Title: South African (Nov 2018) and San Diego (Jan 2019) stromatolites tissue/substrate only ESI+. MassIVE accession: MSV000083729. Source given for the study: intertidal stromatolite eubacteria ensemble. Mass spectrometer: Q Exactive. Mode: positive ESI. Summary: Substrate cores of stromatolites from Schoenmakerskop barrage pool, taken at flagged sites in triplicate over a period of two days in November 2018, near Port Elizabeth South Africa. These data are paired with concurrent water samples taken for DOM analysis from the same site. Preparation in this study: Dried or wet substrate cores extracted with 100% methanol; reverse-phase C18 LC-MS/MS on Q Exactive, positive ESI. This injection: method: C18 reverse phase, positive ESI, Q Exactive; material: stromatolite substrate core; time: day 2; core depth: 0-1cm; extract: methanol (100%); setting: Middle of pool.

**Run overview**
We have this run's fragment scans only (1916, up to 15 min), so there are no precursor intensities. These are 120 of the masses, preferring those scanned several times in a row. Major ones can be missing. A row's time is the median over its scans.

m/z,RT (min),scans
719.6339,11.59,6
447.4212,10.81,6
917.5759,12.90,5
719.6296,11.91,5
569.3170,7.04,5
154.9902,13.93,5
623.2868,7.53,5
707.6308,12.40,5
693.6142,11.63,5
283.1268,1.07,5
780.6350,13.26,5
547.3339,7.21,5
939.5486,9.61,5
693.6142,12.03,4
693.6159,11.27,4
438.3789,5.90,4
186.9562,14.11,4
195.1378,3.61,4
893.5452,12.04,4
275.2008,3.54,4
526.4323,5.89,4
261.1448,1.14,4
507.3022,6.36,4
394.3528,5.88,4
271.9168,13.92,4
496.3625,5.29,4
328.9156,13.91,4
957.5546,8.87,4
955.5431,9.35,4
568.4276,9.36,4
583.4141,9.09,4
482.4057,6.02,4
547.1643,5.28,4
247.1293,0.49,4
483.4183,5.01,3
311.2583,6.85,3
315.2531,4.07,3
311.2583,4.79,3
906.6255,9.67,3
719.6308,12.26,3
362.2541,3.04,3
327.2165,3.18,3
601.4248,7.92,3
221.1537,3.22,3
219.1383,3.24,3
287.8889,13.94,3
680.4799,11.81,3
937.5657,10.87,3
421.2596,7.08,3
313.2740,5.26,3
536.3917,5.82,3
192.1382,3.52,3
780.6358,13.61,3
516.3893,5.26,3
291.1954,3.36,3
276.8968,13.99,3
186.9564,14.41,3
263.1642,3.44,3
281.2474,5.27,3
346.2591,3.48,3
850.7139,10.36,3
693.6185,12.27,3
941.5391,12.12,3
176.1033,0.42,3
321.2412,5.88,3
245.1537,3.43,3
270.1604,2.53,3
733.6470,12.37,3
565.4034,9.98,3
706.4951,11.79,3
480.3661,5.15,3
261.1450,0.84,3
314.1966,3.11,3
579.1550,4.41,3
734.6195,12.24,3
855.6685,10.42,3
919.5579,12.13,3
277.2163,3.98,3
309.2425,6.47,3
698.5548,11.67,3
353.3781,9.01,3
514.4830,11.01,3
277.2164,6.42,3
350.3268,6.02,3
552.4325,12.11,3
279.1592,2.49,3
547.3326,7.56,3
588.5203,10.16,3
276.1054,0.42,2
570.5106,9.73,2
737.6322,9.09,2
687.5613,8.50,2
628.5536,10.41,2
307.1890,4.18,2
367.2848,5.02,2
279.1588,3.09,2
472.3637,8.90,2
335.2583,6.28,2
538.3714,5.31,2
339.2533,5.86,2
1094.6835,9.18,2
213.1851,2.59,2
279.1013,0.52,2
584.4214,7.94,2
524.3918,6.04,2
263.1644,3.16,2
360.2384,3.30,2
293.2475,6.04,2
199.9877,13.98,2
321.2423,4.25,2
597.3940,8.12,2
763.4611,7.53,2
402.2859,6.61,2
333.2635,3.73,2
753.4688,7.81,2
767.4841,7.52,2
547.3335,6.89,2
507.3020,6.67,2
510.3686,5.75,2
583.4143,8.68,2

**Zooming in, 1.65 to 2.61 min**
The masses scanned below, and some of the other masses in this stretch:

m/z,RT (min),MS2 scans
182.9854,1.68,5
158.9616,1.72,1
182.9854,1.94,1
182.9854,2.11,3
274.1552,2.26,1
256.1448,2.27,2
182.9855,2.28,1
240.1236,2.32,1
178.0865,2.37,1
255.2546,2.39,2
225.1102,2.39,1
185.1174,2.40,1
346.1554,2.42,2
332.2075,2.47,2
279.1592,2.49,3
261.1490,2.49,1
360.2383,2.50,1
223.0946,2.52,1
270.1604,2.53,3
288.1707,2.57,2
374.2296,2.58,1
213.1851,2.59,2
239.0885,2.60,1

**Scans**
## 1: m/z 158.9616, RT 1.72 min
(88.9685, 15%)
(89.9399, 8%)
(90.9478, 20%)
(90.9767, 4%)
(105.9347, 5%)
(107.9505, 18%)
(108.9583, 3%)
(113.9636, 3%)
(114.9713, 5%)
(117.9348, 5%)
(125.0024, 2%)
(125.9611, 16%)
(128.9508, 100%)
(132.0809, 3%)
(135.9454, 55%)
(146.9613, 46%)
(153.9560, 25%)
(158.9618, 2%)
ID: Reads as salt cluster ion.

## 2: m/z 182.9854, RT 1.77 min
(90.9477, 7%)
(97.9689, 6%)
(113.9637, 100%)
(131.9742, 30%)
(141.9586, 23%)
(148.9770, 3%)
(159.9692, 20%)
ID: Reads as inorganic or metal-containing ion.

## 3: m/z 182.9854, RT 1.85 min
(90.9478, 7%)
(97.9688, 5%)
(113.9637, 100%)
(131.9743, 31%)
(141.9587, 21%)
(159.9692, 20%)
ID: Reads as inorganic or metal-containing ion.

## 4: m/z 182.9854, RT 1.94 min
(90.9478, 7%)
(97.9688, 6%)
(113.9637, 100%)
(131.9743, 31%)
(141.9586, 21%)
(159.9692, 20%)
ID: Reads as inorganic or metal-containing ion.

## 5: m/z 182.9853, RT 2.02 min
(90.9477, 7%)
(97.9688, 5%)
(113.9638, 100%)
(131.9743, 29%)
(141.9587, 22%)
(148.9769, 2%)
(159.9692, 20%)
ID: Reads as inorganic or metal-containing ion.

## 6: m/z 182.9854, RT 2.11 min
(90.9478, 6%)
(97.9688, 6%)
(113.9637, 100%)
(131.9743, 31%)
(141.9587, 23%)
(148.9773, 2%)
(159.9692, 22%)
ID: Reads as inorganic or metal-containing ion.

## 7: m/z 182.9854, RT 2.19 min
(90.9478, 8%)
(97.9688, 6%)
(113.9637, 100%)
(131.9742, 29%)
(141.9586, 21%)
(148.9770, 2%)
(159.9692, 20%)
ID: Reads as inorganic or metal-containing ion.

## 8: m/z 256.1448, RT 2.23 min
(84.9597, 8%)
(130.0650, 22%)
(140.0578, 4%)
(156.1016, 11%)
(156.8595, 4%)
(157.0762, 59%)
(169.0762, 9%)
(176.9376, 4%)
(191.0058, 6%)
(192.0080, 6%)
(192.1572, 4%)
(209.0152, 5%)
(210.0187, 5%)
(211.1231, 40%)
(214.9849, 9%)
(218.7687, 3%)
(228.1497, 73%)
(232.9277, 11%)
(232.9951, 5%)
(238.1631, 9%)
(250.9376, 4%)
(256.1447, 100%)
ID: Tentative composition C15H18N3O+. This ion alone may not settle the call.
Peaks:
256.1447 C15H18N3O+ precursor
228.1497 C14H18N3+ loss of CO
211.1231 C14H15N2+ loss of CH3NO
169.0762 C11H9N2+ loss of C4H9NO
157.0762 C10H9N2+ loss of C5H9NO
130.0650 C9H8N+

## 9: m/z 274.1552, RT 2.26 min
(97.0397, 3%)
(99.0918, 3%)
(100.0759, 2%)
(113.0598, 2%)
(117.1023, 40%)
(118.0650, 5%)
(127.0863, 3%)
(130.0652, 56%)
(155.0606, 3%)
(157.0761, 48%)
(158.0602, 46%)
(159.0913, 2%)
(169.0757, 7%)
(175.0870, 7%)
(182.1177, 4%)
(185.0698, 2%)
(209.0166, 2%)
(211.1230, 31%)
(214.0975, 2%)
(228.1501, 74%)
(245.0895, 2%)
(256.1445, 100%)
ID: Likely formula C15H19N3O2 ([M+H]+, ion C15H20N3O2+).
Peaks:
256.1445 C15H18N3O+ loss of H2O
228.1501 C14H18N3+ loss of CH2O2
211.1230 C14H15N2+ loss of CH5NO2
175.0870 C10H11N2O+ loss of C5H9NO
169.0757 C11H9N2+
158.0602 C10H8NO+
157.0761 C10H9N2+
130.0652 C9H8N+
118.0650 C8H8N+
117.1023 C5H13N2O+

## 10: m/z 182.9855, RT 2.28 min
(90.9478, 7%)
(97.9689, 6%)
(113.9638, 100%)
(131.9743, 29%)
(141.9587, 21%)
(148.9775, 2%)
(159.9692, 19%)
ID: Reads as inorganic or metal-containing ion.

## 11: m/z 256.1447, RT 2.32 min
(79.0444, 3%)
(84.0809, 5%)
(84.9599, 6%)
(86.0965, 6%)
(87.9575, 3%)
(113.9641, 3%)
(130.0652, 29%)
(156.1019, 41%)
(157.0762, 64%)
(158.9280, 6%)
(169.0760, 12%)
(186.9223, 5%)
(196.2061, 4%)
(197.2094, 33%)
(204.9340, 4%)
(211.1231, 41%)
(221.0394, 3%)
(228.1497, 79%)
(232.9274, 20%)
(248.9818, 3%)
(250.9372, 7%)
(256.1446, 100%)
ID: Elutes with scan 9, and together they fit one molecule, C15H19N3O2, as [M+H]+ there and [M+H-H2O]+ here. That would make the ion C15H18N3O+.
Peaks:
256.1446 C15H18N3O+ precursor
228.1497 C14H18N3+ loss of CO
211.1231 C14H15N2+ loss of CH3NO
169.0760 C11H9N2+ loss of C4H9NO
157.0762 C10H9N2+ loss of C5H9NO
130.0652 C9H8N+
86.0965 C5H12N+
84.0809 C5H10N+

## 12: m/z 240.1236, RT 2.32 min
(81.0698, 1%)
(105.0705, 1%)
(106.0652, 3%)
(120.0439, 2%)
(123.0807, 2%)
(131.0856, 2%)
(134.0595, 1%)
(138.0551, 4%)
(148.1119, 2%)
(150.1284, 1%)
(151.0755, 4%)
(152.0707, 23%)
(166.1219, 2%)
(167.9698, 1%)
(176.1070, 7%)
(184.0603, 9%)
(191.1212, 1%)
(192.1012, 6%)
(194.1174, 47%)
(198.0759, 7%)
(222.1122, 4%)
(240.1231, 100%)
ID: Likely formula C12H17NO4 ([M+H]+, ion C12H18NO4+). Likely class: Carboxylic acids and derivatives.
Peaks:
240.1231 C12H18NO4+ precursor
222.1122 C12H16NO3+ loss of H2O
198.0759 C9H12NO4+ loss of C3H6
194.1174 C11H16NO2+ loss of CH2O2
192.1012 C11H14NO2+ loss of CH4O2
184.0603 C8H10NO4+ loss of C4H8
176.1070 C11H14NO+ loss of CH2O2 + H2O
152.0707 C8H10NO2+ loss of C4H8O2
151.0755 C9H11O2+ loss of C3H7NO2
148.1119 C10H14N+ loss of C2H4O4
138.0551 C7H8NO2+
123.0807 C8H11O+
120.0439 C7H6NO+
106.0652 C7H8N+

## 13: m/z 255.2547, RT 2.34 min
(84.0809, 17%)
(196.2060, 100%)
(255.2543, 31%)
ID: Tentative composition C14H31N4+.
Peaks:
255.2543 C14H31N4+ precursor
196.2060 C13H26N+ loss of CH5N3
84.0809 C5H10N+

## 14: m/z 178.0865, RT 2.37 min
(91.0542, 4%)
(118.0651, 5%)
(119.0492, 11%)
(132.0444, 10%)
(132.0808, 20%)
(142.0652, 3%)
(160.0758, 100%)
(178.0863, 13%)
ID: Likely formula C10H11NO2 ([M+H]+, ion C10H12NO2+).
Possible structures for C10H11NO2 [M+H]+ (probability):
3-(2-hydroxyethyl)-1,3-dihydroindol-2-one, O=C1Nc2ccccc2C1CCO (0.09)
3-hydroxy-1,3,4,5-tetrahydro-1-benzazepin-2-one, O=C1Nc2ccccc2CCC1O (0.08)
3a-Hydroxyfuroindoline, OC12CCOC1Nc1ccccc12 (0.04)
CC1c2ccccc2NC(=O)C1O (in silico) (0.03)
other (0.76)
Peaks:
178.0863 C10H12NO2+ precursor
160.0758 C10H10NO+ loss of H2O
132.0808 C9H10N+ loss of CH2O2
132.0444 C8H6NO+ loss of C2H6O
119.0492 C8H7O+ loss of C2H5NO
118.0651 C8H8N+ loss of C2H4O2
91.0542 C7H7+ loss of C3H5NO2

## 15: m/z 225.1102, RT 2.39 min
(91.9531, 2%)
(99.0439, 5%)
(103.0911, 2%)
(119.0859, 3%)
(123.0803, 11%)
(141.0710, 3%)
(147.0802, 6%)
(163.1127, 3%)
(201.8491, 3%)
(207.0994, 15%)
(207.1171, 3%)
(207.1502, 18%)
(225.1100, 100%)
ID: Mass differences fit H2O to 207.0994. By mass alone: 123.0803 C8H11O+, 99.0439 C5H7O2+.

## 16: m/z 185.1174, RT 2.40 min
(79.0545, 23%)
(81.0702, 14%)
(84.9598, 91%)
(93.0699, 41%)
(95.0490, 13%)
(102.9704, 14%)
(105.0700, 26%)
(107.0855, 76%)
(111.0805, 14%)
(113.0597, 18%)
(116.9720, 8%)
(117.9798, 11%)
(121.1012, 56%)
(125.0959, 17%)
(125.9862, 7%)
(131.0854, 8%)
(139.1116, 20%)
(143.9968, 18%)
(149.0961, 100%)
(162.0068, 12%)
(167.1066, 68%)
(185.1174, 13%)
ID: Likely formula C10H16O3 ([M+H]+, ion C10H17O3+).
Possible structures for C10H16O3 [M+H]+ (probability):
CC(=O)CCCCC1CCC(=O)O1 (in silico) (0.08)
3-isopropenyl-6-oxoheptanoic acid, C=C(C)C(CCC(C)=O)CC(=O)O (0.08)
other (0.84)
Peaks:
185.1174 C10H17O3+ precursor
167.1066 C10H15O2+ loss of H2O
149.0961 C10H13O+ loss of 2 H2O
139.1116 C9H15O+ loss of CH2O2
131.0854 C10H11+ loss of 3 H2O
125.0959 C8H13O+ loss of C2H4O2
113.0597 C6H9O2+ loss of C4H8O
111.0805 C7H11O+ loss of C3H6O2
107.0855 C8H11+ loss of C2H6O3
105.0700 C8H9+
95.0490 C6H7O+ loss of C4H10O2
93.0699 C7H9+ loss of C3H8O3
81.0702 C6H9+
79.0545 C6H7+

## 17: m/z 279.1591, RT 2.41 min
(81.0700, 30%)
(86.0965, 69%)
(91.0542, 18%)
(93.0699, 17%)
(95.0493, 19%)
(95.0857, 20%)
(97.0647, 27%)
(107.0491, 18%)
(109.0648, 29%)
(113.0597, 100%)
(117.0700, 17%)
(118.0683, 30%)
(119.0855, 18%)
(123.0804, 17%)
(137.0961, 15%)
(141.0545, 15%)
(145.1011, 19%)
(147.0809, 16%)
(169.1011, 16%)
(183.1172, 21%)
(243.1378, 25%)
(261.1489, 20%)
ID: Mass differences fit H2O to 261.1489, 2 H2O to 243.1378. By mass alone: 145.1011 C11H13+, 141.0545 C7H9O3+, 137.0961 C9H13O+, 123.0804 C8H11O+, 119.0855 C9H11+, 117.0700 C9H9+, 113.0597 C6H9O2+, 109.0648 C7H9O+, 107.0491 C7H7O+, 97.0647 C6H9O+, 95.0857 C7H11+, 95.0493 C6H7O+, 93.0699 C7H9+, 91.0542 C7H7+, 86.0965 C5H12N+, 81.0700 C6H9+. Often a marker: 91.0542 (benzyl or tropylium), 86.0965 (leucine or isoleucine immonium); isomers are possible.

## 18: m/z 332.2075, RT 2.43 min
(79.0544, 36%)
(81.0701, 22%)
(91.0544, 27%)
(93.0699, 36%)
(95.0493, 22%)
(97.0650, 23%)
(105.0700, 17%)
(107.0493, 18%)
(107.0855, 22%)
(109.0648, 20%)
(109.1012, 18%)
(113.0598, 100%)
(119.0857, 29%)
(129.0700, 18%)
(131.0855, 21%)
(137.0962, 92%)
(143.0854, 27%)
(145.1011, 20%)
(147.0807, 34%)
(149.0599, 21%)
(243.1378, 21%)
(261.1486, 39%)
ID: Tentative composition C16H30NO6+. The call may need more than this one scan.
Peaks:
261.1486 C16H21O3+
243.1378 C16H19O2+
149.0599 C9H9O2+
147.0807 C10H11O+
145.1011 C11H13+
143.0854 C11H11+
137.0962 C9H13O+
131.0855 C10H11+
129.0700 C10H9+
119.0857 C9H11+
113.0598 C6H9O2+
109.1012 C8H13+
109.0648 C7H9O+
107.0855 C8H11+
107.0493 C7H7O+
105.0700 C8H9+
97.0650 C6H9O+
95.0493 C6H7O+
93.0699 C7H9+
91.0544 C7H7+
81.0701 C6H9+
79.0544 C6H7+

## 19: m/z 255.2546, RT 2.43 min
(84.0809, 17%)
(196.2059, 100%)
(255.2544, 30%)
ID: Tentative composition C14H31N4+.
Peaks:
255.2544 C14H31N4+ precursor
196.2059 C13H26N+ loss of CH5N3
84.0809 C5H10N+

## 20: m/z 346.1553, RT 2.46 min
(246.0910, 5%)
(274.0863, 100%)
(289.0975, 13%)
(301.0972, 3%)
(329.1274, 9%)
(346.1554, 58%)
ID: Likely formula C21H19N3O2 ([M+H]+, ion C21H20N3O2+).
Peaks:
346.1554 C21H20N3O2+ precursor
329.1274 C21H17N2O2+ loss of NH3
289.0975 C18H13N2O2+ loss of C3H7N
274.0863 C18H12NO2+ loss of C3H8N2
246.0910 C17H12NO+

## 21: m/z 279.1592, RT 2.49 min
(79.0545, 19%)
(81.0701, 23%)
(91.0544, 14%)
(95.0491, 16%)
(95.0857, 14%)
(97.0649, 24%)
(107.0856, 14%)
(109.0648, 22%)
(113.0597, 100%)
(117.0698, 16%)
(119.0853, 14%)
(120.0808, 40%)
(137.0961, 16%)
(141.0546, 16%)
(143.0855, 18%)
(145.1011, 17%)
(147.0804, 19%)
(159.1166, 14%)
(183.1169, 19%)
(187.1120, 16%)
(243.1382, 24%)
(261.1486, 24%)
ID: Mass differences fit H2O to 261.1486, 2 H2O to 243.1382. By mass alone: 159.1166 C12H15+, 145.1011 C11H13+, 143.0855 C11H11+, 141.0546 C7H9O3+, 137.0961 C9H13O+, 120.0808 C8H10N+, 119.0853 C9H11+, 117.0698 C9H9+, 113.0597 C6H9O2+, 109.0648 C7H9O+, 107.0856 C8H11+, 97.0649 C6H9O+, 95.0857 C7H11+, 95.0491 C6H7O+, 91.0544 C7H7+, 81.0701 C6H9+, 79.0545 C6H7+. Often a marker: 120.0808 (phenylalanine immonium); isomers are possible.

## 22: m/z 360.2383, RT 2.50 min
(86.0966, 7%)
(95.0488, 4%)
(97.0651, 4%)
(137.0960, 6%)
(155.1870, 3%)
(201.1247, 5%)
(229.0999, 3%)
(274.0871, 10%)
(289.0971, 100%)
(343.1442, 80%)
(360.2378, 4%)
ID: By mass alone: 137.0960 C9H13O+, 86.0966 C5H12N+.

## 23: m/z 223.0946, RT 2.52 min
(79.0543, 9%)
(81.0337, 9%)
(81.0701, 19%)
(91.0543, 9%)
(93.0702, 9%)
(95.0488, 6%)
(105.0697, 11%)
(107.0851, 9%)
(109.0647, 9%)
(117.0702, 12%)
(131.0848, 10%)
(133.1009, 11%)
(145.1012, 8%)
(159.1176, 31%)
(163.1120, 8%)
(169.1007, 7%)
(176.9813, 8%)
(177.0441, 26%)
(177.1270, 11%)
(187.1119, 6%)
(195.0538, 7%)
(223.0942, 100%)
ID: Tentative composition C10H16NaO4+. The call may need more than this one scan.
Peaks:
223.0942 C10H16NaO4+ precursor
131.0848 C10H11+
117.0702 C9H9+
109.0647 C7H9O+
107.0851 C8H11+
105.0697 C8H9+
95.0488 C6H7O+
93.0702 C7H9+
91.0543 C7H7+
81.0701 C6H9+
81.0337 C5H5O+
79.0543 C6H7+

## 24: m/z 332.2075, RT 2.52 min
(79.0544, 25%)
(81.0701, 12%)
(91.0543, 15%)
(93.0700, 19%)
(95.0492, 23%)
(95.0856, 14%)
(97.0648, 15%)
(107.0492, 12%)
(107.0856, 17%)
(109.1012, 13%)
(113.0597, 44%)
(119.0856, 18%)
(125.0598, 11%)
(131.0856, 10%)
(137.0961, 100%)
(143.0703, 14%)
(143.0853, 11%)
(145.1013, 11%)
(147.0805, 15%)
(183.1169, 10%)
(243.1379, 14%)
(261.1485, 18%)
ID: Tentative composition C16H30NO6+. The call may need more than this one scan.
Peaks:
261.1485 C16H21O3+
243.1379 C16H19O2+
183.1169 C14H15+
147.0805 C10H11O+
145.1013 C11H13+
143.0853 C11H11+
143.0703 C7H11O3+
137.0961 C9H13O+
131.0856 C10H11+
125.0598 C7H9O2+
119.0856 C9H11+
113.0597 C6H9O2+
109.1012 C8H13+
107.0856 C8H11+
107.0492 C7H7O+
97.0648 C6H9O+
95.0856 C7H11+
95.0492 C6H7O+
93.0700 C7H9+
91.0543 C7H7+
81.0701 C6H9+
79.0544 C6H7+

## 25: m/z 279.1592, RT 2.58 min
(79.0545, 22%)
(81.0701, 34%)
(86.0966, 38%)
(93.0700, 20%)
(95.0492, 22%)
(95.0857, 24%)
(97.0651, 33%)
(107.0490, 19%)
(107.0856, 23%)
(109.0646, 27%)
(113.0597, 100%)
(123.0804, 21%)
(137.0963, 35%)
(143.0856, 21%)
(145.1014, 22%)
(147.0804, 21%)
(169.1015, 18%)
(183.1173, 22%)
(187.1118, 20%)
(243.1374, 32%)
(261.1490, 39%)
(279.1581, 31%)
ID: Mass differences fit H2O to 261.1490, 2 H2O to 243.1374. By mass alone: 145.1014 C11H13+, 143.0856 C11H11+, 137.0963 C9H13O+, 123.0804 C8H11O+, 113.0597 C6H9O2+, 109.0646 C7H9O+, 107.0856 C8H11+, 107.0490 C7H7O+, 97.0651 C6H9O+, 95.0857 C7H11+, 95.0492 C6H7O+, 93.0700 C7H9+, 86.0966 C5H12N+, 81.0701 C6H9+, 79.0545 C6H7+. Often a marker: 86.0966 (leucine or isoleucine immonium); isomers are possible.

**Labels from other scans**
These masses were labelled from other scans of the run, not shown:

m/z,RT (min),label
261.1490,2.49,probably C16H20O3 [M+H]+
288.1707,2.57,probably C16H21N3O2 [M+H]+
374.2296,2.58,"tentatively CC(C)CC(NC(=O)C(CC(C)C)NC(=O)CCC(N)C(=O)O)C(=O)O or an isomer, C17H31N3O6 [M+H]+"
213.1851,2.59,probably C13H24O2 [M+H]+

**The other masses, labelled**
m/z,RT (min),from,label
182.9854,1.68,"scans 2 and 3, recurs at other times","probably an inorganic or metal-containing ion (perhaps background, or a peak's tail)"
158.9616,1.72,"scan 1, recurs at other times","probably a salt cluster ion (perhaps background, or a peak's tail)"
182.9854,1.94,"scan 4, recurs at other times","probably an inorganic or metal-containing ion (perhaps background, or a peak's tail)"
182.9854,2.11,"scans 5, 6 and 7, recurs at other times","probably an inorganic or metal-containing ion (perhaps background, or a peak's tail)"
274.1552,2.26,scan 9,probably C15H19N3O2 [M+H]+
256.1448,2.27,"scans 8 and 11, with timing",probably [M+H-H2O]+ of the molecule that gives 274.1552 (C15H19N3O2)
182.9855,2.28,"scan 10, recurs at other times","probably an inorganic or metal-containing ion (perhaps background, or a peak's tail)"
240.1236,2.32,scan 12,probably C12H17NO4 [M+H]+
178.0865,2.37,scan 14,probably C10H11NO2 [M+H]+
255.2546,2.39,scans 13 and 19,tentatively C14H31N4+
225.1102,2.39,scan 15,unlabelled
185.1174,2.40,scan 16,probably C10H16O3 [M+H]+
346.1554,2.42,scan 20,probably C21H19N3O2 [M+H]+
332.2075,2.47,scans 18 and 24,tentatively C16H30NO6+
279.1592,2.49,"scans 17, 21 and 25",unlabelled
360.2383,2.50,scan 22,unlabelled
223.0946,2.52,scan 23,tentatively C10H16NaO4+
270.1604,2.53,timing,probably [M+H-H2O]+ of the molecule that gives 288.1707 (C16H21N3O2)
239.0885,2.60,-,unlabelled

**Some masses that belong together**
- At 2.26 min, 2 masses probably come from one molecule, C15H19N3O2: 274.1552 [M+H]+ and 256.1448 [M+H-H2O]+.
- At 2.57 min, 2 masses probably come from one molecule, C16H21N3O2: 288.1707 [M+H]+ and 270.1604 [M+H-H2O]+.